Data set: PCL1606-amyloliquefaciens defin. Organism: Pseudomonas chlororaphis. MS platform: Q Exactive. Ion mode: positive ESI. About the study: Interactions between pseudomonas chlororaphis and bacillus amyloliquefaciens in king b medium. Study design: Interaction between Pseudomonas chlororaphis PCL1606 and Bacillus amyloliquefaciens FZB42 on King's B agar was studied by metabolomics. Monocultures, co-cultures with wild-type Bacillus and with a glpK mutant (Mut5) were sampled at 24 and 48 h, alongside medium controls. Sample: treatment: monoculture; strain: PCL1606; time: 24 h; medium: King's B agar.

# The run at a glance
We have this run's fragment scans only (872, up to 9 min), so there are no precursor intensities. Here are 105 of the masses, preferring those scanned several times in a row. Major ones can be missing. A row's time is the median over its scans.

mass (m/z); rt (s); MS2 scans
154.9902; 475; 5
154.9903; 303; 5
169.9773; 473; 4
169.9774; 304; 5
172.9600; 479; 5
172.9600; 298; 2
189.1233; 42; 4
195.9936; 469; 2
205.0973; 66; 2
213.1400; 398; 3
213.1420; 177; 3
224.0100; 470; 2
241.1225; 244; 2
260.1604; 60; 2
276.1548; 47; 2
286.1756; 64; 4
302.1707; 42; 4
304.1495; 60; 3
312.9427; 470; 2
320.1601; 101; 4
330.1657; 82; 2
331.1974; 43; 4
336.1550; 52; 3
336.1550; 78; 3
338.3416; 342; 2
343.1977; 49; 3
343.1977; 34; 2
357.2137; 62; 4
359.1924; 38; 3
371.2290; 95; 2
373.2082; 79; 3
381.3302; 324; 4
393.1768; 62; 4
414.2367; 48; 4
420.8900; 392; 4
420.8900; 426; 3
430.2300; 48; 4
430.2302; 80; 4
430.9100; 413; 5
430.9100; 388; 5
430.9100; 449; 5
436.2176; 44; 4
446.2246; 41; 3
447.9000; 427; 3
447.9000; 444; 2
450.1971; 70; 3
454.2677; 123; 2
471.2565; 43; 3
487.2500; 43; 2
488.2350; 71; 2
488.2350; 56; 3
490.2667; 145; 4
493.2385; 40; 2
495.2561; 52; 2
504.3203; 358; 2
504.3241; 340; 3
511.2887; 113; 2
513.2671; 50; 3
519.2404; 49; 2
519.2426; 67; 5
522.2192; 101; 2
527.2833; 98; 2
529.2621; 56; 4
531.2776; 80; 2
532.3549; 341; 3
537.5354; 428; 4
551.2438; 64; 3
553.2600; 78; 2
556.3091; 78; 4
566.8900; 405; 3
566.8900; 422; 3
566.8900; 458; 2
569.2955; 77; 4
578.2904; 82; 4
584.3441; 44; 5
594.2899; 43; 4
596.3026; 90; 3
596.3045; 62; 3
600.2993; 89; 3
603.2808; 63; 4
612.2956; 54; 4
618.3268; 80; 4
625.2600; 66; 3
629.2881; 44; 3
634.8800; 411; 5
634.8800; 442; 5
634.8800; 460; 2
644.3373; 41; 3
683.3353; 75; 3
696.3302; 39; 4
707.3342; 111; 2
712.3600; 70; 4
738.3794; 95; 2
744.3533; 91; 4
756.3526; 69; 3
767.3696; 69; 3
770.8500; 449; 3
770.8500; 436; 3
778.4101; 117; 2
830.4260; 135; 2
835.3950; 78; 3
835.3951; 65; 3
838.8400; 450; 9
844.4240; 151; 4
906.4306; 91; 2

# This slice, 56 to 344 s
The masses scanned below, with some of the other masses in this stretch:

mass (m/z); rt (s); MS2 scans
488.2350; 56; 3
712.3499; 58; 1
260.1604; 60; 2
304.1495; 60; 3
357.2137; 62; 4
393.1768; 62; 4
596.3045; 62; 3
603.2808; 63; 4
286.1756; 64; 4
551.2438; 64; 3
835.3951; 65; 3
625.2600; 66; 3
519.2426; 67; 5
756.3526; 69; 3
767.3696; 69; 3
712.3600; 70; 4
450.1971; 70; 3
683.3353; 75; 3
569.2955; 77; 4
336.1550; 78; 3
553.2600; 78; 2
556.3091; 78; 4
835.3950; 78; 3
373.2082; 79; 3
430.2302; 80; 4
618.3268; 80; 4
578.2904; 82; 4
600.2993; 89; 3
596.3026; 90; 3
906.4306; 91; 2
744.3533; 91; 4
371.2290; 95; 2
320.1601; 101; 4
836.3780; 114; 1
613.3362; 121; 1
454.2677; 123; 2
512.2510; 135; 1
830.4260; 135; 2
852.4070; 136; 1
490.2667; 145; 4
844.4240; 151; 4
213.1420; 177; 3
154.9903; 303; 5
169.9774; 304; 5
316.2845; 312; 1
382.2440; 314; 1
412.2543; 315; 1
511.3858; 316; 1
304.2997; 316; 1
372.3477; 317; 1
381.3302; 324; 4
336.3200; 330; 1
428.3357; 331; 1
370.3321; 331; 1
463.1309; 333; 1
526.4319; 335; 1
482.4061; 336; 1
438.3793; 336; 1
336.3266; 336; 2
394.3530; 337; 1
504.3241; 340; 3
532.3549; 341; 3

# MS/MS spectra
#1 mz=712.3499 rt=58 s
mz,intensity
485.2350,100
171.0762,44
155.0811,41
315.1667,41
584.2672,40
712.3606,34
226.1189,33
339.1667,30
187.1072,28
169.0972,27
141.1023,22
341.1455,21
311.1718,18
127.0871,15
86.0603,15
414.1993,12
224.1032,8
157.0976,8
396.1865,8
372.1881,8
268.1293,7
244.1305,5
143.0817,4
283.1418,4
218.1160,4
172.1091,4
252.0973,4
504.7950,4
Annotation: Small ions: 171.0762 C7H11N2O3+, 127.0871 C6H11N2O+, 86.0603 C4H8NO+.

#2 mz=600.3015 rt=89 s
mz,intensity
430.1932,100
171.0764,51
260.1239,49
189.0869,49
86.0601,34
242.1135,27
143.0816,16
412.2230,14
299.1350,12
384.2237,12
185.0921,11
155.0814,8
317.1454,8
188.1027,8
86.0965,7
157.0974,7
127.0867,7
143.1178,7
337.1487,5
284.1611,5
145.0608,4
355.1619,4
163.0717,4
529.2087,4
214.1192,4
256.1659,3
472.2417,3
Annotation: Ion C25H42N7O10+, likely [M+H]+ of C25H41N7O10; structure open. (p = 0.81).
Assigned peaks:
  86.0601: C4H8NO+
  86.0965: C5H12N+
  127.0867: C6H11N2O+
  143.0816: C6H11N2O2+
  143.1178: C7H15N2O+
  145.0608: C5H9N2O3+
  155.0814: C7H11N2O2+
  157.0974: C7H13N2O2+
  163.0717: C5H11N2O4+
  171.0764: C7H11N2O3+
  185.0921: C8H13N2O3+
  188.1027: C7H14N3O3+
  189.0869: C7H13N2O4+
  260.1239: C10H18N3O5+
  412.2230: C23H30N3O4+
  430.1932: C17H28N5O8+

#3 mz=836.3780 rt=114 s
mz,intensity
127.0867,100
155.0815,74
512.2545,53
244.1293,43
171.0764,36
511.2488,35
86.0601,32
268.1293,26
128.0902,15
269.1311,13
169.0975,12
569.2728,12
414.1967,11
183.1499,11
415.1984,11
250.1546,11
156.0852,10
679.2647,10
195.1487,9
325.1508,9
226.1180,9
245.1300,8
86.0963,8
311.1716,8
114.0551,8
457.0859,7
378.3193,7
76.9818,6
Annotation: Small ions: 171.0764 C7H11N2O3+, 114.0551 C5H8NO2+, 86.0963 C5H12N+, 86.0601 C4H8NO+.

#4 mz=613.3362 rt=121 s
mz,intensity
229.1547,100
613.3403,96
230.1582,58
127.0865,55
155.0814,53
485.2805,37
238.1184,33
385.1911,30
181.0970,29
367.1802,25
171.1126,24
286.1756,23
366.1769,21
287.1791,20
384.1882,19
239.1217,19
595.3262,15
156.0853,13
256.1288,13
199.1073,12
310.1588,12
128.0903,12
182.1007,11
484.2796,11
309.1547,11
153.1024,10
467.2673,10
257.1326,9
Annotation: Ion formula probably C27H46N7O9+. The selected precursor is its M+1 isotope peak. (p = 0.70)

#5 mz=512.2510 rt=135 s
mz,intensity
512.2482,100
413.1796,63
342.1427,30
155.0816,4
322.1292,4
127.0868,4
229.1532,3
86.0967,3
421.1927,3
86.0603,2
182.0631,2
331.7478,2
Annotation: Ion formula probably C24H35N5NaO6+. This ion alone may not settle the call. (p = 0.73).
Assigned peaks:
  86.0967: C5H12N+
  127.0868: C6H11N2O+
  155.0816: C7H11N2O2+
  229.1532: C9H22N2NaO3+
  512.2482: C24H35N5NaO6+ precursor

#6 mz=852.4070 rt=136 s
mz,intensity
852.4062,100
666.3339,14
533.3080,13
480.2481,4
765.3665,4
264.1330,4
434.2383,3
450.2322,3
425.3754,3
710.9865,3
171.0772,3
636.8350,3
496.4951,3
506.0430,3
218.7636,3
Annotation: Ion formula probably C35H59N9NaO14+. This ion alone may not settle the call. (p = 0.72)

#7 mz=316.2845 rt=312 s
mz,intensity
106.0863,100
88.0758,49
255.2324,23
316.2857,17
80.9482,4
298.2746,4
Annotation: Likely N,N-bis(2-hydroxyethyl)tetradecanamide, CCCCCCCCCCCCCC(=O)N(CCO)CCO or a close isomer (C18H37NO3, [M+H]+). (p = 0.73). Likely class: Fatty Acyls.
Assigned peaks:
  88.0758: C4H10NO+
  106.0863: C4H12NO2+
  255.2324: C16H31O2+ (loss of C2H7NO)
  316.2857: C18H38NO3+ precursor

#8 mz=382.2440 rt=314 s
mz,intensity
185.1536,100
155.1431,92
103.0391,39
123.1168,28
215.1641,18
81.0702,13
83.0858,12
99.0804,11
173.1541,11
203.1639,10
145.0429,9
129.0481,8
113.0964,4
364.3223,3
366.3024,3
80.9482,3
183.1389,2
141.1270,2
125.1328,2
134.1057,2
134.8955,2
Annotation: Ion C17H36NO8+, likely [M+NH4]+ of C17H32O8; structure open. (p = 0.96).
Assigned peaks:
  81.0702: C6H9+
  83.0858: C6H11+
  99.0804: C6H11O+
  103.0391: C4H7O3+
  123.1168: C9H15+
  155.1431: C10H19O+
  173.1541: C10H21O2+
  185.1536: C11H21O2+
  203.1639: C11H23O3+
  215.1641: C12H23O3+

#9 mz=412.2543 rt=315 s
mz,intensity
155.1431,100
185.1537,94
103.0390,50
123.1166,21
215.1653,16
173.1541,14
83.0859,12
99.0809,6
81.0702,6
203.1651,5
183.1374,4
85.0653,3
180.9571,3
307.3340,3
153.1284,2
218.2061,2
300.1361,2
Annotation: Ion C18H38NO9+, likely [M+NH4]+ of C18H34O9; structure open. (p = 0.96).
Assigned peaks:
  81.0702: C6H9+
  83.0859: C6H11+
  99.0809: C6H11O+
  103.0390: C4H7O3+
  123.1166: C9H15+
  155.1431: C10H19O+
  173.1541: C10H21O2+
  185.1537: C11H21O2+
  203.1651: C11H23O3+
  215.1653: C12H23O3+

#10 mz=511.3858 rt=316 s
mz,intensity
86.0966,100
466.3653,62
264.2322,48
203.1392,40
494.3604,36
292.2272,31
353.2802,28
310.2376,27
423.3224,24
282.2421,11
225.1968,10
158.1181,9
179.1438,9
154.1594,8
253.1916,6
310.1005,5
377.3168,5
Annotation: Ion C27H51N4O5+, likely [M+NH4]+ of C27H47N3O5; structure open. (p = 0.96).
Assigned peaks:
  86.0966: C5H12N+
  154.1594: C10H20N+
  158.1181: C8H16NO2+
  179.1438: C12H19O+
  203.1392: C9H19N2O3+
  225.1968: C13H25N2O+
  253.1916: C14H25N2O2+
  264.2322: C17H30NO+
  282.2421: C17H32NO2+
  292.2272: C18H30NO2+
  310.2376: C18H32NO3+
  353.2802: C20H37N2O3+
  377.3168: C23H41N2O2+
  423.3224: C24H43N2O4+ (loss of C3H8N2O)
  466.3653: C26H48N3O4+ (loss of CH3NO)
  494.3604: C27H48N3O5+ (loss of NH3)

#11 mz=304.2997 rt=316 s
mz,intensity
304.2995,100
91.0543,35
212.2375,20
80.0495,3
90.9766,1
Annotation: Benzododecinium, CCCCCCCCCCCC[N+](C)(C)Cc1ccccc1 or a close isomer (C21H38N, [M]+). (p = 0.97). Likely class: Benzene and substituted derivatives.
Assigned peaks:
  80.0495: C5H6N+
  91.0543: C7H7+
  212.2375: C14H30N+ (loss of C7H8)
  304.2995: C21H38N+ precursor

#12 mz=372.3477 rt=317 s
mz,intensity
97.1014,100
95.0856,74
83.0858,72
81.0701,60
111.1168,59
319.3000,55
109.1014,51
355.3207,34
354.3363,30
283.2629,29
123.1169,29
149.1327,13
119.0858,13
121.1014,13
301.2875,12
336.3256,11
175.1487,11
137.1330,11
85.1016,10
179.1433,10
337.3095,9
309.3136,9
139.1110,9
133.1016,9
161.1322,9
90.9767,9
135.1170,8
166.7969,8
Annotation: Composition C22H46NO3+; not identified further. (p = 1.00).
Assigned peaks:
  81.0701: C6H9+
  83.0858: C6H11+
  85.1016: C6H13+
  95.0856: C7H11+
  97.1014: C7H13+
  109.1014: C8H13+
  111.1168: C8H15+
  119.0858: C9H11+
  121.1014: C9H13+
  123.1169: C9H15+
  133.1016: C10H13+
  135.1170: C10H15+
  137.1330: C10H17+
  139.1110: C9H15O+
  149.1327: C11H17+
  161.1322: C12H17+
  175.1487: C13H19+
  179.1433: C12H19O+
  283.2629: C18H35O2+ (loss of C4H11NO)
  301.2875: C22H37+
  309.3136: C21H41O+ (loss of CH5NO2)
  319.3000: C22H39O+ (loss of 2 H2O + NH3)
  336.3256: C22H42NO+ (loss of 2 H2O)
  337.3095: C22H41O2+ (loss of H2O + NH3)
  354.3363: C22H44NO2+ (loss of H2O)
  355.3207: C22H43O3+ (loss of NH3)

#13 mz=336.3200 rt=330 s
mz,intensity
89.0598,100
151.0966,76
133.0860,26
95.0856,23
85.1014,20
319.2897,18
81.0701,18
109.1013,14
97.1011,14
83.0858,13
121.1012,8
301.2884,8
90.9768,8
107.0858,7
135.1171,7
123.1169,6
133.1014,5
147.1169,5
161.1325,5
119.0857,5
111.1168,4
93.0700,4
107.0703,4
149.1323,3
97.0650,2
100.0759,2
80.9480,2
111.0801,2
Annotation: Small ions: 135.1171 C10H15+, 133.1014 C10H13+, 123.1169 C9H15+, 121.1012 C9H13+, 109.1013 C8H13+, 107.0858 C8H11+, 97.1011 C7H13+, 95.0856 C7H11+, 89.0598 C4H9O2+, 85.1014 C6H13+, 83.0858 C6H11+, 81.0701 C6H9+. Possible markers: 89.0598 (polyethylene glycol unit).

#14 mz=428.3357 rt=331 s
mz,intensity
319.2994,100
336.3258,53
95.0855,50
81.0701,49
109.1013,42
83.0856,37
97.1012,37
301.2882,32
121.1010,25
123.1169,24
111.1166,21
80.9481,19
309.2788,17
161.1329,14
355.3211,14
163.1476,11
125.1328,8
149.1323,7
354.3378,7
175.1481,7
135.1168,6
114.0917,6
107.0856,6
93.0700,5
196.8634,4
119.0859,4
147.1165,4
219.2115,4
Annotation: Composition C24H46NO5+; not identified further. (p = 0.96).
Assigned peaks:
  81.0701: C6H9+
  83.0856: C6H11+
  93.0700: C7H9+
  95.0855: C7H11+
  97.1012: C7H13+
  107.0856: C8H11+
  109.1013: C8H13+
  111.1166: C8H15+
  114.0917: C6H12NO+
  119.0859: C9H11+
  121.1010: C9H13+
  123.1169: C9H15+
  125.1328: C9H17+
  135.1168: C10H15+
  147.1165: C11H15+
  149.1323: C11H17+
  161.1329: C12H17+
  163.1476: C12H19+
  175.1481: C13H19+
  301.2882: C22H37+
  309.2788: C20H37O2+
  319.2994: C22H39O+
  336.3258: C22H42NO+ (loss of C2H4O4)
  354.3378: C22H44NO2+ (loss of C2H2O3)
  355.3211: C22H43O3+ (loss of C2H3NO2)

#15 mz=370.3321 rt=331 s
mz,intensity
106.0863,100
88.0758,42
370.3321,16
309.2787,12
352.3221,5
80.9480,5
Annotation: Lipid FA 18:1 amide of diethanolamine (C22H43NO3, [M+H]+); chains and positions are not fixed. (p = 0.92).
Assigned peaks:
  88.0758: C4H10NO+
  106.0863: C4H12NO2+
  309.2787: C20H37O2+ (loss of C2H7NO)
  352.3221: C22H42NO2+ (loss of H2O)
  370.3321: C22H44NO3+ precursor

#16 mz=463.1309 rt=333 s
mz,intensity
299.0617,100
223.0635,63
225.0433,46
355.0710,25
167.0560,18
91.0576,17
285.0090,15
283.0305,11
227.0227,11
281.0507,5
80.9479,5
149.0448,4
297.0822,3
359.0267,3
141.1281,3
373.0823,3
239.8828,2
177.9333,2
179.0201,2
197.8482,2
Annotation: Reads as siloxane background ion. (p = 0.92)

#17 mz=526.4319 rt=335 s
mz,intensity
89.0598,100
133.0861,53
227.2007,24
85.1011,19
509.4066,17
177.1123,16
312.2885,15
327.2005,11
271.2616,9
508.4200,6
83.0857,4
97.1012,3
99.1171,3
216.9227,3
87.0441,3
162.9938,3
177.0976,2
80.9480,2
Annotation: Ion C27H60NO8+, likely [M+NH4]+ of C27H56O8; structure open. (p = 0.94). Likely class: Organooxygen compounds.
Assigned peaks:
  85.1011: C6H13+
  227.2007: C14H27O2+
  271.2616: C17H35O2+
  327.2005: C14H31O8+
  508.4200: C27H58NO7+ (loss of H2O)
  509.4066: C27H57O8+ (loss of NH3)
Ranked candidates for C27H56O8 [M+NH4]+:
  CCCCCCCCCCCCCOCCOCCOCCOCCOCCOCCOCCO: 0.45
  CC(C)CCCCCCCCCCOCCOCCOCCOCCOCCOCCOCCO: 0.06
  something else: 0.49

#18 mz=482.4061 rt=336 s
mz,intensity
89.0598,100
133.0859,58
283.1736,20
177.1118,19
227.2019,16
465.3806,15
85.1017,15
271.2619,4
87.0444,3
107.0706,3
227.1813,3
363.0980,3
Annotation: Ion C25H56NO7+, likely [M+NH4]+ of C25H52O7; structure open. (p = 0.90). Likely class: Organooxygen compounds.
Assigned peaks:
  85.1017: C6H13+
  227.2019: C14H27O2+
  283.1736: C12H27O7+
  465.3806: C25H53O7+ (loss of NH3)
Ranked candidates for C25H52O7 [M+NH4]+:
  CCCCCCCCCCCCCOCCOCCOCCOCCOCCOCCO: 0.28
  CCCCCCCCCCCC(C)OCCOCCOCCOCCOCCOCCO (in silico): 0.06
  something else: 0.66

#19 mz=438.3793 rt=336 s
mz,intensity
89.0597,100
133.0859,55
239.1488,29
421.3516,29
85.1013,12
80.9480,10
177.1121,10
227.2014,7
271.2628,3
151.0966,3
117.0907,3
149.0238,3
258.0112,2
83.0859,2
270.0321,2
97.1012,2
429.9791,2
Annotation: Ion C23H52NO6+, likely [M+NH4]+ of C23H48O6; structure open. (p = 0.97). Likely class: Organooxygen compounds.
Assigned peaks:
  85.1013: C6H13+
  227.2014: C14H27O2+
  239.1488: C10H23O6+
  421.3516: C23H49O6+ (loss of NH3)

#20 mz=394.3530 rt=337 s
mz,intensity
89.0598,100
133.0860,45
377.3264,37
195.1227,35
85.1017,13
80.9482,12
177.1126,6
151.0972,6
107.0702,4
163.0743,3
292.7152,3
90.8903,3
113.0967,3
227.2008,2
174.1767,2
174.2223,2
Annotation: Ion C21H48NO5+, likely [M+NH4]+ of C21H44O5; structure open. (p = 0.94).
Assigned peaks:
  85.1017: C6H13+
  107.0702: C4H11O3+
  151.0972: C6H15O4+
  195.1227: C8H19O5+
  377.3264: C21H45O5+ (loss of NH3)
Ranked candidates for C21H44O5 [M+NH4]+:
  2-[2-[2-(2-tridecoxyethoxy)ethoxy]ethoxy]ethanol, CCCCCCCCCCCCCOCCOCCOCCOCCO: 0.13
  2-[2-[2-(2-tridecan-7-yloxyethoxy)ethoxy]ethoxy]ethanol, CCCCCCC(CCCCCC)OCCOCCOCCOCCO: 0.06
  CCCCCCCCCCCC(C)OCCOCCOCCOCCO (in silico): 0.04
  something else: 0.77

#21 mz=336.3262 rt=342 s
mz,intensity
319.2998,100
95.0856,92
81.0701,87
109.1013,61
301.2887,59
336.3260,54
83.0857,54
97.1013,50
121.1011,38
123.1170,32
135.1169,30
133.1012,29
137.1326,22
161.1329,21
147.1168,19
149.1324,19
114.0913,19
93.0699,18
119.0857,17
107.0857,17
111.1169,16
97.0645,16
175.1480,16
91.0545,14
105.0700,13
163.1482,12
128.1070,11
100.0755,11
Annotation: Composition C22H42NO+; not identified further. (p = 0.99).
Assigned peaks:
  81.0701: C6H9+
  83.0857: C6H11+
  91.0545: C7H7+
  93.0699: C7H9+
  95.0856: C7H11+
  97.0645: C6H9O+
  97.1013: C7H13+
  100.0755: C5H10NO+
  105.0700: C8H9+
  107.0857: C8H11+
  109.1013: C8H13+
  111.1169: C8H15+
  114.0913: C6H12NO+
  119.0857: C9H11+
  121.1011: C9H13+
  123.1170: C9H15+
  128.1070: C7H14NO+
  133.1012: C10H13+
  135.1169: C10H15+
  137.1326: C10H17+
  147.1168: C11H15+
  149.1324: C11H17+
  161.1329: C12H17+
  163.1482: C12H19+
  175.1480: C13H19+
  301.2887: C22H37+ (loss of H2O + NH3)
  319.2998: C22H39O+ (loss of NH3)
  336.3260: C22H42NO+ precursor

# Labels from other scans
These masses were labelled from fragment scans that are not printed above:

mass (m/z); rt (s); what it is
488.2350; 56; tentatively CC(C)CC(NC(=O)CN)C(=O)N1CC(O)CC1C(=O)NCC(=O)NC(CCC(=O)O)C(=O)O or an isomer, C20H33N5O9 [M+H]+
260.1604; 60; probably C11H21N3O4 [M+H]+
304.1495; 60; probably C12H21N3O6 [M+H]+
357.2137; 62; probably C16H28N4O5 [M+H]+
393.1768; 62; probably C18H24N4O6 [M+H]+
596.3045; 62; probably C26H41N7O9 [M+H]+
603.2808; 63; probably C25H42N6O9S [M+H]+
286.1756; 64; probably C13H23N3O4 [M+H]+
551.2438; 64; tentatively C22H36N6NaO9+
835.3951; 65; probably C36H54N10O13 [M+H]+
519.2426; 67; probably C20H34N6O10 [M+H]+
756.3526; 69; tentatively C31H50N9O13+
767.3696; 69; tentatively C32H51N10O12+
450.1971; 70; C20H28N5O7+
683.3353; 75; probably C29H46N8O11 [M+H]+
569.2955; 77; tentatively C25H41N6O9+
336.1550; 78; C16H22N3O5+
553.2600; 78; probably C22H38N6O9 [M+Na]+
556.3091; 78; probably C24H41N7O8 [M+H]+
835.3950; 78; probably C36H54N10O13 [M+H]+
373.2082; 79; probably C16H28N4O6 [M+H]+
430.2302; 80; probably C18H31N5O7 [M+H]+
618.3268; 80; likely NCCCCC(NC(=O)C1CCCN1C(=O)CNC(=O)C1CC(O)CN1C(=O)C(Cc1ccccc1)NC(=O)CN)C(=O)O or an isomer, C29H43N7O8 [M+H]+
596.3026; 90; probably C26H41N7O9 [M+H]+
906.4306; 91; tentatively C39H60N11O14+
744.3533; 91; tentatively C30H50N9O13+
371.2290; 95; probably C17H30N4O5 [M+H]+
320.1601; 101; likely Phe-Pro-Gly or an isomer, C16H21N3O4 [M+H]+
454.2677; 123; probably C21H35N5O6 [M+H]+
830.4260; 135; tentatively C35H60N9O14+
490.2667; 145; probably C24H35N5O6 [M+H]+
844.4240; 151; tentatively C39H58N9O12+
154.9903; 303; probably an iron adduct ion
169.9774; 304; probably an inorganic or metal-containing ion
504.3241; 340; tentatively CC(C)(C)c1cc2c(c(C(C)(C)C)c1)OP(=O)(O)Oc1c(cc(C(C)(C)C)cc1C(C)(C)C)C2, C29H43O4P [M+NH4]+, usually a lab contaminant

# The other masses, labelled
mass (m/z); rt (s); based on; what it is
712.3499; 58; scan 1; unassigned
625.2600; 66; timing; probably [M+Na]+ of the molecule that gives 603.2808 (C25H42N6O9S)
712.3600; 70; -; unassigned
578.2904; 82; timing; probably [M+Na]+ of the molecule that gives 556.3091 (C24H41N7O8)
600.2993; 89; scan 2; probably C25H41N7O10 [M+H]+
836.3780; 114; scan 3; unassigned
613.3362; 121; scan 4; perhaps an isotope peak of C27H46N7O9+
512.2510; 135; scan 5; tentatively C24H35N5NaO6+
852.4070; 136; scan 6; tentatively C35H59N9NaO14+
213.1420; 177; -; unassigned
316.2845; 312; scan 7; likely N,N-bis(2-hydroxyethyl)tetradecanamide or an isomer, C18H37NO3 [M+H]+, usually a lab contaminant
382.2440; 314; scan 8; probably C17H32O8 [M+NH4]+
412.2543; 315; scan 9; probably C18H34O9 [M+NH4]+
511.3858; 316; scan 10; probably C27H47N3O5 [M+NH4]+
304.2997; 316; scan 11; Benzododecinium or an isomer, C21H38N [M]+, usually a lab contaminant
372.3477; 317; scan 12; C22H46NO3+
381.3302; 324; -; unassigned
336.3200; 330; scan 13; unassigned
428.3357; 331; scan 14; C24H46NO5+
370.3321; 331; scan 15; FA 18:1 amide of diethanolamine, C22H43NO3 [M+H]+, usually a lab contaminant
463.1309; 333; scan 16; probably a siloxane background ion
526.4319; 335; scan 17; probably C27H56O8 [M+NH4]+, in a PEG-type series, so probably a contaminant
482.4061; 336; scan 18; probably C25H52O7 [M+NH4]+, in a PEG-type series, so probably a contaminant
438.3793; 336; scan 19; probably C23H48O6 [M+NH4]+, in a PEG-type series, so probably a contaminant
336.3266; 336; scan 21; C22H42NO+
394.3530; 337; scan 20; probably C21H44O5 [M+NH4]+, in a PEG-type series, so probably a contaminant
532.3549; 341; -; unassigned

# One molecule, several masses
- At 63 s, 2 masses probably come from one molecule, C25H42N6O9S: 603.2808 [M+H]+ and 625.2600 [M+Na]+.
- At 78 s, 2 masses probably come from one molecule, C24H41N7O8: 556.3091 [M+H]+ and 578.2904 [M+Na]+.